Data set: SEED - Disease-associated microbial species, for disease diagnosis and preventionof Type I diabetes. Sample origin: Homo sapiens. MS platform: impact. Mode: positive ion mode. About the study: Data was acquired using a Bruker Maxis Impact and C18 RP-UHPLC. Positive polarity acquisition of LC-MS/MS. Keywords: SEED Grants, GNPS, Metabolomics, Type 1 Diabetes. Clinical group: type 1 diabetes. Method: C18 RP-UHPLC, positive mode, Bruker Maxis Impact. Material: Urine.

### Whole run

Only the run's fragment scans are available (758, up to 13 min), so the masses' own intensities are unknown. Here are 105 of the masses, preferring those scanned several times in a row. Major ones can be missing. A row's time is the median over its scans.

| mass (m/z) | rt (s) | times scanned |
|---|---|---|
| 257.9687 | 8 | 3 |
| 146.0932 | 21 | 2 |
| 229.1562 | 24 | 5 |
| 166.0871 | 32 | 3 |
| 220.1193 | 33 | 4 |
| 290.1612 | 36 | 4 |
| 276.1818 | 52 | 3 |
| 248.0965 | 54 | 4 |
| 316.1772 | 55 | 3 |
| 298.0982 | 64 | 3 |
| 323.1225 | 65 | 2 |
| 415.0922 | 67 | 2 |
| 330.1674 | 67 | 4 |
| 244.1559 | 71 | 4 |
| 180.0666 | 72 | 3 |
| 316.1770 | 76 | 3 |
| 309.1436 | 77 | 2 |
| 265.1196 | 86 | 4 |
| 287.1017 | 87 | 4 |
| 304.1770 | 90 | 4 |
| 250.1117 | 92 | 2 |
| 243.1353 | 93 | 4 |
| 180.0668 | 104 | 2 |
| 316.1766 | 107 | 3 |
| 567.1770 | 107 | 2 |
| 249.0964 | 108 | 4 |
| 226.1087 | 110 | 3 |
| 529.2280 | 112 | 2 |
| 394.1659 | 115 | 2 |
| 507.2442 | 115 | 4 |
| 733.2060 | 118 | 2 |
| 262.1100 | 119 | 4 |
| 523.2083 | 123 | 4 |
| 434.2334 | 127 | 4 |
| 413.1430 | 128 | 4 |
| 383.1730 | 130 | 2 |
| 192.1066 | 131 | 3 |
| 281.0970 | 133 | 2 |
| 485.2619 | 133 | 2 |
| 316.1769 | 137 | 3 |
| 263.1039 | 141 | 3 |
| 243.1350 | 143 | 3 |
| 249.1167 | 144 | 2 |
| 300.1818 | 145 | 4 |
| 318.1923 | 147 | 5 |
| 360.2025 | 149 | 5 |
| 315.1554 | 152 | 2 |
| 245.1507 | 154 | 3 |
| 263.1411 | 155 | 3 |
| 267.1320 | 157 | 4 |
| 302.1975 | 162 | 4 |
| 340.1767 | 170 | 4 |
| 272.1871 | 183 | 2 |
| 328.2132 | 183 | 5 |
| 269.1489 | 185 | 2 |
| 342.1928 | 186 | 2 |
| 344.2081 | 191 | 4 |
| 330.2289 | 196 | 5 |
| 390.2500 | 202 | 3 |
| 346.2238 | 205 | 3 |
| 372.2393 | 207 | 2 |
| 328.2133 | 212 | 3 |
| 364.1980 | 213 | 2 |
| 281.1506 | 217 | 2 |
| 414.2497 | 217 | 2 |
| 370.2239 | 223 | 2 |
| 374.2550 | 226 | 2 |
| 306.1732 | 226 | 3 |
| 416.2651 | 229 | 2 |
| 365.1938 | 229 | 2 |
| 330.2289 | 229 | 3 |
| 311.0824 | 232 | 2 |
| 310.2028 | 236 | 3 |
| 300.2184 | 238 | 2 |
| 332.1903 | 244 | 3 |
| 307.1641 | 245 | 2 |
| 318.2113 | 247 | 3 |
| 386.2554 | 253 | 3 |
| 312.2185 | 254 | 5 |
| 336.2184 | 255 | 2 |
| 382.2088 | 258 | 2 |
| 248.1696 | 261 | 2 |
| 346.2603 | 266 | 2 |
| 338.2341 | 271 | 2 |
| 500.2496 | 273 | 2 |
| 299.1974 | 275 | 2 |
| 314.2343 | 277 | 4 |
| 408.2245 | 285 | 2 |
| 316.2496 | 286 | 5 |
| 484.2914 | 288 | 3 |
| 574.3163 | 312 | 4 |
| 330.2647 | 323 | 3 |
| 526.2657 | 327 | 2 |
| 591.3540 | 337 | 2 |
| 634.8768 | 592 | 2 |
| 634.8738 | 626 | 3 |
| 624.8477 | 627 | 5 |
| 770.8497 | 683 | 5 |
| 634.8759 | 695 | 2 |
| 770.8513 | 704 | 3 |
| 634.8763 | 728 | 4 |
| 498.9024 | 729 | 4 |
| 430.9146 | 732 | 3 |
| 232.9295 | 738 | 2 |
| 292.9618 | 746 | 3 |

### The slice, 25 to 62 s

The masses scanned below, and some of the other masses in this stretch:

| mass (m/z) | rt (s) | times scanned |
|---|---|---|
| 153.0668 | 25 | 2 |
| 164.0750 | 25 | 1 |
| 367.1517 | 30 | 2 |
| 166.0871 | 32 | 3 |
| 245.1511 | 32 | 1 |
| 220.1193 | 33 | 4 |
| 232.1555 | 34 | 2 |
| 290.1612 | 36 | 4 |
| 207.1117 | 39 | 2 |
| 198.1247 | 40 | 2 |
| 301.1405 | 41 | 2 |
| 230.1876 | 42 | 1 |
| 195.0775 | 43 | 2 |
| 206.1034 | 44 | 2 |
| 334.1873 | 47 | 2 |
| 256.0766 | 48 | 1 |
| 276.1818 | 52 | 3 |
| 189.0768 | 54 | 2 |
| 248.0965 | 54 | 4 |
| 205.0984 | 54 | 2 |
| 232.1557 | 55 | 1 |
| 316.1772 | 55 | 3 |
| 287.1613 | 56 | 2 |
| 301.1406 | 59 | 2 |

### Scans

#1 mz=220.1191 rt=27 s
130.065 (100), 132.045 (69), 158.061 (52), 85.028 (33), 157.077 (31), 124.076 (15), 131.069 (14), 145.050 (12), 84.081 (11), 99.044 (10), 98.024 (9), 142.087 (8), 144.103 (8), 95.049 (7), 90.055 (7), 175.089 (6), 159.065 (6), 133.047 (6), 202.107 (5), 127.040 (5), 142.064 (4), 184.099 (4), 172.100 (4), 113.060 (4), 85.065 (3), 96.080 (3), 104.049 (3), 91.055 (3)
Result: Likely pantothenic acid, CC(C)(CO)C(O)C(=O)NCCC(=O)O or a close isomer (C9H17NO5, [M+H]+). Confidence 0.72.
Assigned peaks: 84.081 = C5H10N+; 85.028 = C4H5O2+; 90.055 = C3H8NO2+; 95.049 = C6H7O+; 98.024 = C4H4NO2+; 99.044 = C5H7O2+; 124.076 = C7H10NO+; 130.065 = C9H8N+; 132.045 = C8H6NO+; 142.087 = C7H12NO2+; 144.103 = C7H14NO2+; 145.050 = C6H9O4+
Possible structures for C9H17NO5 [M+H]+ (probability): pantothenic acid, CC(C)(CO)C(O)C(=O)NCCC(=O)O, p=0.45; other, p=0.55

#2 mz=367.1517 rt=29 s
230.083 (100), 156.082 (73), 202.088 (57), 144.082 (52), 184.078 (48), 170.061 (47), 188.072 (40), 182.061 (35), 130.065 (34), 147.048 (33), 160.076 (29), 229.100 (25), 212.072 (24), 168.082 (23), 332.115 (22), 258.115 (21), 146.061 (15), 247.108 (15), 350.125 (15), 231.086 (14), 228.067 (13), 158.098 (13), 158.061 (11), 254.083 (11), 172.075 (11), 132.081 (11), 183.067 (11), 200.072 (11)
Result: Tentatively Tryptophan 2-C-mannoside, NC(Cc1c(C2OC(CO)C(O)C(O)C2O)[nH]c2ccccc12)C(=O)O or a related isomer (C17H22N2O7, [M+H]+). Confidence 0.65.
Assigned peaks: 130.065 = C9H8N+; 132.081 = C9H10N+; 144.082 = C10H10N+; 146.061 = C9H8NO+; 156.082 = C11H10N+; 158.061 = C10H8NO+; 160.076 = C10H10NO+; 168.082 = C12H10N+; 170.061 = C11H8NO+; 172.075 = C11H10NO+; 182.061 = C12H8NO+; 188.072 = C11H10NO2+; 200.072 = C12H10NO2+; 202.088 = C12H12NO2+; 230.083 = C16H10N2+•; 247.108 = C13H15N2O3+; 254.083 = C15H12NO3+; 332.115 = C17H18NO6+; 350.125 = C17H20NO7+
Possible structures for C17H22N2O7 [M+H]+ (probability): Tryptophan 2-C-mannoside, NC(Cc1c(C2OC(CO)C(O)C(O)C2O)[nH]c2ccccc12)C(=O)O, p=0.46; O=C(O)C1Cc2c([nH]c3ccccc23)C(C(O)C(O)C(O)C(O)CO)N1, p=0.08; 1-beta-D-Glucopyranosyl-L-tryptophan, NC(Cc1cn(C2OC(CO)C(O)C(O)C2O)c2ccccc12)C(=O)O, p=0.08; other, p=0.38

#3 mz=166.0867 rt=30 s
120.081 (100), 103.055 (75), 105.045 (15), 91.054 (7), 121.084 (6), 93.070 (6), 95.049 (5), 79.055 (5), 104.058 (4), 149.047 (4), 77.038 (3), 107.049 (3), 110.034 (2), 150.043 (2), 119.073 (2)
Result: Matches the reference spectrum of Phenylalanine. Formula C9H11NO2, ion [M+H]+, structure NC(Cc1ccccc1)C(=O)O. Class: Organic acids and derivatives / Carboxylic acids and derivatives.
Assigned peaks: 79.055 = C6H7+; 91.054 = C7H7+ benzyl/tropylium; 93.070 = C7H9+; 95.049 = C6H7O+; 103.055 = C8H7+; 120.081 = C8H10N+ phenylalanine immonium

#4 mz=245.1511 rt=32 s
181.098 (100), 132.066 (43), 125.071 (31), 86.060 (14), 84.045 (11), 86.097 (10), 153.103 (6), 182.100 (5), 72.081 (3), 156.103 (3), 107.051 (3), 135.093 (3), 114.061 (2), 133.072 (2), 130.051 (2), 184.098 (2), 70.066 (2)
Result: Likely formula C11H20N2O4 ([M+H]+, ion C11H21N2O4+). Confidence 0.95. Likely class: Carboxylic acids and derivatives.
Assigned peaks: 84.045 = C4H6NO+; 86.060 = C4H8NO+; 86.097 = C5H12N+; 125.071 = C6H9N2O+; 132.066 = C5H10NO3+; 153.103 = C8H13N2O+; 181.098 = C9H13N2O2+
Possible structures for C11H20N2O4 [M+H]+ (probability): isoleucyl-hydroxyproline, CCC(C)C(N)C(=O)N1CC(O)CC1C(=O)O, p=0.15; CC(C)CC(N)C(=O)N1CC(O)CC1C(=O)O, p=0.11; other, p=0.74

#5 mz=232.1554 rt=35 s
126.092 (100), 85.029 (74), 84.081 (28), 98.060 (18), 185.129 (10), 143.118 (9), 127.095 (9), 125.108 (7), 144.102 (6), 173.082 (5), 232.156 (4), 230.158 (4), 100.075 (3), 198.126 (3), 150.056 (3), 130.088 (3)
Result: [M+H]+ of CAR 4:0, C11H21NO4 (rule-based lipid annotation).
Assigned peaks: 84.081 = C5H10N+; 85.029 = C4H5O2+; 98.060 = C5H8NO+; 126.092 = C7H12NO+; 144.102 = C7H14NO2+; 232.156 = C11H22NO4+ (precursor)

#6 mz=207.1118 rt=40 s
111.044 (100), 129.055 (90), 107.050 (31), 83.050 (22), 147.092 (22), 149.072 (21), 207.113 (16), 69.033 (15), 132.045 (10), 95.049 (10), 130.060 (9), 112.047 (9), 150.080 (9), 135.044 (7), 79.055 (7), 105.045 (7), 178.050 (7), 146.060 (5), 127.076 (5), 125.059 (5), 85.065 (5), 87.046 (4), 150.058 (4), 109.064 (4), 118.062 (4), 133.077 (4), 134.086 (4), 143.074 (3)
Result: Likely formula C11H14N2O2 ([M+H]+, ion C11H15N2O2+). Confidence 0.78.
Assigned peaks: 69.033 = C4H5O+; 79.055 = C6H7+; 83.050 = C5H7O+; 85.065 = C5H9O+; 95.049 = C6H7O+; 105.045 = C6H5N2+; 107.050 = C7H7O+; 111.044 = C6H7O2+; 127.076 = C7H11O2+; 132.045 = C8H6NO+; 135.044 = C8H7O2+; 146.060 = C9H8NO+; 147.092 = C9H11N2+; 149.072 = C8H9N2O+; 207.113 = C11H15N2O2+ (precursor)

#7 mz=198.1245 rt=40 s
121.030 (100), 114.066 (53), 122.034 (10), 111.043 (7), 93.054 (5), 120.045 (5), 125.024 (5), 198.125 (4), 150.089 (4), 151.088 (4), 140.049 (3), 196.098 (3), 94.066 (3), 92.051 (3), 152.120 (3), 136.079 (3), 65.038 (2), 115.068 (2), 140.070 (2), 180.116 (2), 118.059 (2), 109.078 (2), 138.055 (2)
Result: Tentative composition C9H16N3O2+. Some main peaks are unassigned, so the spectrum may be mixed.

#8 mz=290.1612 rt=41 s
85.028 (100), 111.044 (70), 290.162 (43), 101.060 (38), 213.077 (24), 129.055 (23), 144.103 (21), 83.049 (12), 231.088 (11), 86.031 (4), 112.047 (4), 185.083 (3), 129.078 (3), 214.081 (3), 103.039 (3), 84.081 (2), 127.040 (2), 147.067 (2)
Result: C13H23NO6, seen as [M+H]+: CAR 6:1;O2. Class: acylcarnitine.
Assigned peaks: 83.049 = C5H7O+; 85.028 = C4H5O2+; 101.060 = C5H9O2+; 103.039 = C4H7O3+; 111.044 = C6H7O2+; 129.055 = C6H9O3+; 144.103 = C7H14NO2+; 213.077 = C10H13O5+; 231.088 = C10H15O6+; 290.162 = C13H24NO6+ (precursor)

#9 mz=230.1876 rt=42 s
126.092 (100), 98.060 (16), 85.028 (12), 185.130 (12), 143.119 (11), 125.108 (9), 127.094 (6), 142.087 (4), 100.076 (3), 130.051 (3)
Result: Ion formula C11H24N3O2+; adduct and structure open. Confidence 0.98. Likely class: Carboxylic acids and derivatives.
Assigned peaks: 85.028 = C4H5O2+; 98.060 = C5H8NO+; 125.108 = C7H13N2+; 126.092 = C7H12NO+; 143.119 = C7H15N2O+; 185.130 = C9H17N2O2+

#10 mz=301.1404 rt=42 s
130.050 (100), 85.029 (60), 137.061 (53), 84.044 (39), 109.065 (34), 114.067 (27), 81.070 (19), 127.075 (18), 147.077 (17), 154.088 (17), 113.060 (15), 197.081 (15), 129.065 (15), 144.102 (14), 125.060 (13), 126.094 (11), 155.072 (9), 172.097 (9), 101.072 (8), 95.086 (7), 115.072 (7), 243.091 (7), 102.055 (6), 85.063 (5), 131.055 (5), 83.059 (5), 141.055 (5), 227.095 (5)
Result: Likely formula C13H20N2O6 ([M+H]+, ion C13H21N2O6+). Confidence 0.93. Likely class: Carboxylic acids and derivatives.
Assigned peaks: 81.070 = C6H9+; 84.044 = C4H6NO+; 85.029 = C4H5O2+; 95.086 = C7H11+; 101.072 = C4H9N2O+; 102.055 = C4H8NO2+; 109.065 = C7H9O+; 113.060 = C6H9O2+; 125.060 = C7H9O2+; 127.075 = C7H11O2+; 130.050 = C5H8NO3+; 137.061 = C8H9O2+; 141.055 = C7H9O3+; 144.102 = C7H14NO2+; 147.077 = C5H11N2O3+; 154.088 = C8H12NO2+; 172.097 = C8H14NO3+; 197.081 = C10H13O4+

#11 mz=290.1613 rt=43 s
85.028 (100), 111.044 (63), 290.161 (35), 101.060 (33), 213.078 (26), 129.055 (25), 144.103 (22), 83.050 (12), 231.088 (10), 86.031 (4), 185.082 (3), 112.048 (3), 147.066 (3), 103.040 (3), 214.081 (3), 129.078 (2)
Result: [M+H]+ of CAR 6:1;O2, C13H23NO6; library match, given at the level the spectrum supports.
Assigned peaks: 83.050 = C5H7O+; 85.028 = C4H5O2+; 101.060 = C5H9O2+; 103.040 = C4H7O3+; 111.044 = C6H7O2+; 129.055 = C6H9O3+; 144.103 = C7H14NO2+; 213.078 = C10H13O5+; 231.088 = C10H15O6+; 290.161 = C13H24NO6+ (precursor)

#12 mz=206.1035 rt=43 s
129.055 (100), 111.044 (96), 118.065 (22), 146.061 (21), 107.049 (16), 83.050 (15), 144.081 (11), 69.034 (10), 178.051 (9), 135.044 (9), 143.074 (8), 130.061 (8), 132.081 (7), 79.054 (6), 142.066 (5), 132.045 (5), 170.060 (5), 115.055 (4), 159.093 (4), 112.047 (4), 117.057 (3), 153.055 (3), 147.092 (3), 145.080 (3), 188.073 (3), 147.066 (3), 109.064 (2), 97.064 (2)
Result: Likely formula C8H12O5 ([M+NH4]+, ion C8H16NO5+). Confidence 0.93.
Assigned peaks: 69.034 = C4H5O+; 79.054 = C6H7+; 83.050 = C5H7O+; 107.049 = C7H7O+; 111.044 = C6H7O2+; 129.055 = C6H9O3+; 135.044 = C8H7O2+
Possible structures for C8H12O5 [M+NH4]+ (probability): 2-[(2S,5R)-5-(carboxymethyl)oxolan-2-yl]acetic acid, O=C(O)CC1CCC(CC(=O)O)O1, p=0.14; other, p=0.86

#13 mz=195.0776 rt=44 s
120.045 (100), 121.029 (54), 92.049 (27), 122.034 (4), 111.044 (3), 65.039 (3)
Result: Likely 4-Aminohippuric acid, Nc1ccc(C(=O)NCC(=O)O)cc1 (C9H10N2O3, [M+H]+). Confidence 0.81. Likely class: Benzene and substituted derivatives.
Assigned peaks: 92.049 = C6H6N+; 120.045 = C7H6NO+; 121.029 = C7H5O2+
Possible structures for C9H10N2O3 [M+H]+ (probability): 4-Aminohippuric acid, Nc1ccc(C(=O)NCC(=O)O)cc1, p=0.81; other, p=0.19

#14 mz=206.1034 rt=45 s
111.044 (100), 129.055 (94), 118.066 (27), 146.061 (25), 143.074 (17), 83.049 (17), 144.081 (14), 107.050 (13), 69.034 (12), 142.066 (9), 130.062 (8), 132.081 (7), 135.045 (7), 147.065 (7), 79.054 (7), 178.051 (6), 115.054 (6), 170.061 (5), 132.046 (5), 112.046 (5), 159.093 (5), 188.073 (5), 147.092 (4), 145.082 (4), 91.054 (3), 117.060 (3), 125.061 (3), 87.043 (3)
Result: Likely formula C8H12O5 ([M+NH4]+, ion C8H16NO5+). Confidence 0.93.
Assigned peaks: 69.034 = C4H5O+; 79.054 = C6H7+; 83.049 = C5H7O+; 107.050 = C7H7O+; 111.044 = C6H7O2+; 129.055 = C6H9O3+; 135.045 = C8H7O2+
Possible structures for C8H12O5 [M+NH4]+ (probability): 2-[(2S,5R)-5-(carboxymethyl)oxolan-2-yl]acetic acid, O=C(O)CC1CCC(CC(=O)O)O1, p=0.28; other, p=0.72

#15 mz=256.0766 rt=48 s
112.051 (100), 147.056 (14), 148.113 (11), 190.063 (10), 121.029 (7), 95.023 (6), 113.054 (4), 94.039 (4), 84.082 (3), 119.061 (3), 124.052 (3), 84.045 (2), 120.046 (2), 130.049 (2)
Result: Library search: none. Formula candidates: C10H14N3O3S+ 0.64. If C10H14N3O3S+: peaks explained: 147.056 C8H7N2O+, 121.029 C7H5O2+, 112.051 C4H6N3O+, 95.023 C4H3N2O+.

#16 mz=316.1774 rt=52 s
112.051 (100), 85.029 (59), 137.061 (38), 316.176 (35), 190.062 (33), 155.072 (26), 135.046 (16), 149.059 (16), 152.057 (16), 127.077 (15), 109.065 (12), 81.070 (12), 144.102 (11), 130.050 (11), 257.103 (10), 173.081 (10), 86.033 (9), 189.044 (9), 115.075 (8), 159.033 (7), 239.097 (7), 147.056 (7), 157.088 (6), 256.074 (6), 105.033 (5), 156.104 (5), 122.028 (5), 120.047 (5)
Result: acylcarnitine; CAR 8:2;O2; C15H25NO6; [M+H]+. The places of the oxygens and of any double bond are not determined.
Assigned peaks: 81.070 = C6H9+; 85.029 = C4H5O2+; 105.033 = C7H5O+; 109.065 = C7H9O+; 115.075 = C6H11O2+; 127.077 = C7H11O2+; 130.050 = C5H8NO3+; 137.061 = C8H9O2+; 144.102 = C7H14NO2+; 149.059 = C9H9O2+; 155.072 = C8H11O3+; 173.081 = C8H13O4+; 257.103 = C12H17O6+; 316.176 = C15H26NO6+ (precursor)

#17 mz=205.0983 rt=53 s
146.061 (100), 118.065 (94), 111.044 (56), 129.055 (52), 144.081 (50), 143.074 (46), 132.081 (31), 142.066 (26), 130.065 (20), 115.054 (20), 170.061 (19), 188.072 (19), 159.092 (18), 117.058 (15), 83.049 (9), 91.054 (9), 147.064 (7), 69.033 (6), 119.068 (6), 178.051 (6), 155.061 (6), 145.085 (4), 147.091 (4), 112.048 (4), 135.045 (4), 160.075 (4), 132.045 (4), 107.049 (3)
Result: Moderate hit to Tryptophan, NC(Cc1c[nH]c2ccccc12)C(=O)O; C11H12N2O2 as [M+H]+. The formula is firmer than the structure.
Assigned peaks: 91.054 = C7H7+; 115.054 = C9H7+; 117.058 = C8H7N+•; 118.065 = C8H8N+; 130.065 = C9H8N+; 132.081 = C9H10N+; 142.066 = C10H8N+; 143.074 = C10H9N+•; 144.081 = C10H10N+; 146.061 = C9H8NO+; 159.092 = C10H11N2+; 170.061 = C11H8NO+; 188.072 = C11H10NO2+

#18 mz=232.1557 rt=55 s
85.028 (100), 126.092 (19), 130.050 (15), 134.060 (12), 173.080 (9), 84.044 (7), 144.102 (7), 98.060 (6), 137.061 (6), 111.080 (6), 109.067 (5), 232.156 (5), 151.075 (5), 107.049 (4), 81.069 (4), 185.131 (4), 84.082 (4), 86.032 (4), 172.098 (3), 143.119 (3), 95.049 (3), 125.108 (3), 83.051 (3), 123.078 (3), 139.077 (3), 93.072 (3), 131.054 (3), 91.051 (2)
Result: Ion formula C11H22NO4+; adduct and structure open. Confidence 1.00.
Assigned peaks: 84.044 = C4H6NO+; 85.028 = C4H5O2+; 98.060 = C5H8NO+; 107.049 = C7H7O+; 111.080 = C7H11O+; 126.092 = C7H12NO+; 130.050 = C5H8NO3+; 134.060 = C8H8NO+; 137.061 = C8H9O2+; 144.102 = C7H14NO2+; 151.075 = C9H11O2+; 232.156 = C11H22NO4+ (precursor)

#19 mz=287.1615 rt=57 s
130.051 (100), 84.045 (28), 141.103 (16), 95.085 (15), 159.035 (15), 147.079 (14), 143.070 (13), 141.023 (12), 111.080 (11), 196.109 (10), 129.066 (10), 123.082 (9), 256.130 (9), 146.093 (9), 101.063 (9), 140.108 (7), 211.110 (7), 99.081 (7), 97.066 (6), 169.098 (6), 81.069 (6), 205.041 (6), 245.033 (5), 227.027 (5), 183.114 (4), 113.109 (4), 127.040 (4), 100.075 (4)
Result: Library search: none. Formula: undetermined. Losses from the precursor: C6H10O4 to 141.103. Low-mass fragments fit 141.103 C7H13N2O+, 140.108 C8H14NO+, 130.051 C5H8NO3+, 129.066 C5H9N2O2+, 123.082 C8H11O+, 99.081 C6H11O+, 97.066 C6H9O+, 84.045 C4H6NO+.

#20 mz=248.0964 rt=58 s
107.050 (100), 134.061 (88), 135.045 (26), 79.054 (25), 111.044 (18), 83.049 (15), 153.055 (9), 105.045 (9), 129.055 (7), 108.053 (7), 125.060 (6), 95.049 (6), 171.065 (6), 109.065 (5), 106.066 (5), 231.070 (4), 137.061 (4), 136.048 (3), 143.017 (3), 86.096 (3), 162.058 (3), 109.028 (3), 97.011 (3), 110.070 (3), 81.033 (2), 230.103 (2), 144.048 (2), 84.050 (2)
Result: Tentative composition C10H18NO4S+. Confidence 0.77.
Assigned peaks: 79.054 = C6H7+; 83.049 = C5H7O+; 95.049 = C6H7O+; 107.050 = C7H7O+; 109.065 = C7H9O+; 111.044 = C6H7O2+; 125.060 = C7H9O2+; 129.055 = C6H9O3+; 135.045 = C8H7O2+; 153.055 = C8H9O3+

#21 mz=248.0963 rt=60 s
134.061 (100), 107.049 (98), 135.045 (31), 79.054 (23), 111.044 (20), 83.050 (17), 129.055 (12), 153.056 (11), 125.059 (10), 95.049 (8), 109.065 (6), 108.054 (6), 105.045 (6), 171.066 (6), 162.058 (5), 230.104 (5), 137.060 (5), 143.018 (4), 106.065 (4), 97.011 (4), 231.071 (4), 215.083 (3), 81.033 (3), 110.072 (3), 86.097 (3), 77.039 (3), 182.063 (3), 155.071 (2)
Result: Tentative composition C10H18NO4S+. Confidence 0.77.
Assigned peaks: 79.054 = C6H7+; 83.050 = C5H7O+; 95.049 = C6H7O+; 107.049 = C7H7O+; 109.065 = C7H9O+; 111.044 = C6H7O2+; 129.055 = C6H9O3+; 135.045 = C8H7O2+; 137.060 = C8H9O2+; 153.056 = C8H9O3+; 171.066 = C8H11O4+

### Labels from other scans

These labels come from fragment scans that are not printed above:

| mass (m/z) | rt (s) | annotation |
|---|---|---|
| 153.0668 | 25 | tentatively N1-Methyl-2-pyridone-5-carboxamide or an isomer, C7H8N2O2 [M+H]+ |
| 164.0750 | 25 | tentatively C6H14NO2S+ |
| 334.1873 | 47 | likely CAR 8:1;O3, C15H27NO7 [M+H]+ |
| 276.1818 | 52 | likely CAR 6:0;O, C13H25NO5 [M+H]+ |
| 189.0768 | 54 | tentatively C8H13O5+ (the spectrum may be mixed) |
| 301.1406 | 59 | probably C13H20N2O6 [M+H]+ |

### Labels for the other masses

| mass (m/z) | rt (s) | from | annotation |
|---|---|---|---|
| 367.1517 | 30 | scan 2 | tentatively Tryptophan 2-C-mannoside or an isomer, C17H22N2O7 [M+H]+ |
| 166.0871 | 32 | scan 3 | putatively Phenylalanine, C9H11NO2 [M+H]+ |
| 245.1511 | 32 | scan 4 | probably C11H20N2O4 [M+H]+ |
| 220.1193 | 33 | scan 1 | likely pantothenic acid or an isomer, C9H17NO5 [M+H]+ |
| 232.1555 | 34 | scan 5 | CAR 4:0, C11H21NO4 [M+H]+ |
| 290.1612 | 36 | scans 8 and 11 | putatively CAR 6:1;O2, C13H23NO6 [M+H]+ |
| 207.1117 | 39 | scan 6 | probably C11H14N2O2 [M+H]+ |
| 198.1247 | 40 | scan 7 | tentatively C9H16N3O2+ (the spectrum may be mixed) |
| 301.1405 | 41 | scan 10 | probably C13H20N2O6 [M+H]+ |
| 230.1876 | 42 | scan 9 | C11H24N3O2+ |
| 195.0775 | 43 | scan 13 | likely 4-Aminohippuric acid, C9H10N2O3 [M+H]+ |
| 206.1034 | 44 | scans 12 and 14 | probably C8H12O5 [M+NH4]+ |
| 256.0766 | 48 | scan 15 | unknown |
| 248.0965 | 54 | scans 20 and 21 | tentatively C10H18NO4S+ |
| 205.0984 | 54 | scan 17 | tentatively Tryptophan or an isomer, C11H12N2O2 [M+H]+ |
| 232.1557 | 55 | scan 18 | C11H22NO4+ |
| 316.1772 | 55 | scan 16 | CAR 8:2;O2, C15H25NO6 [M+H]+ |
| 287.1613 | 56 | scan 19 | unknown |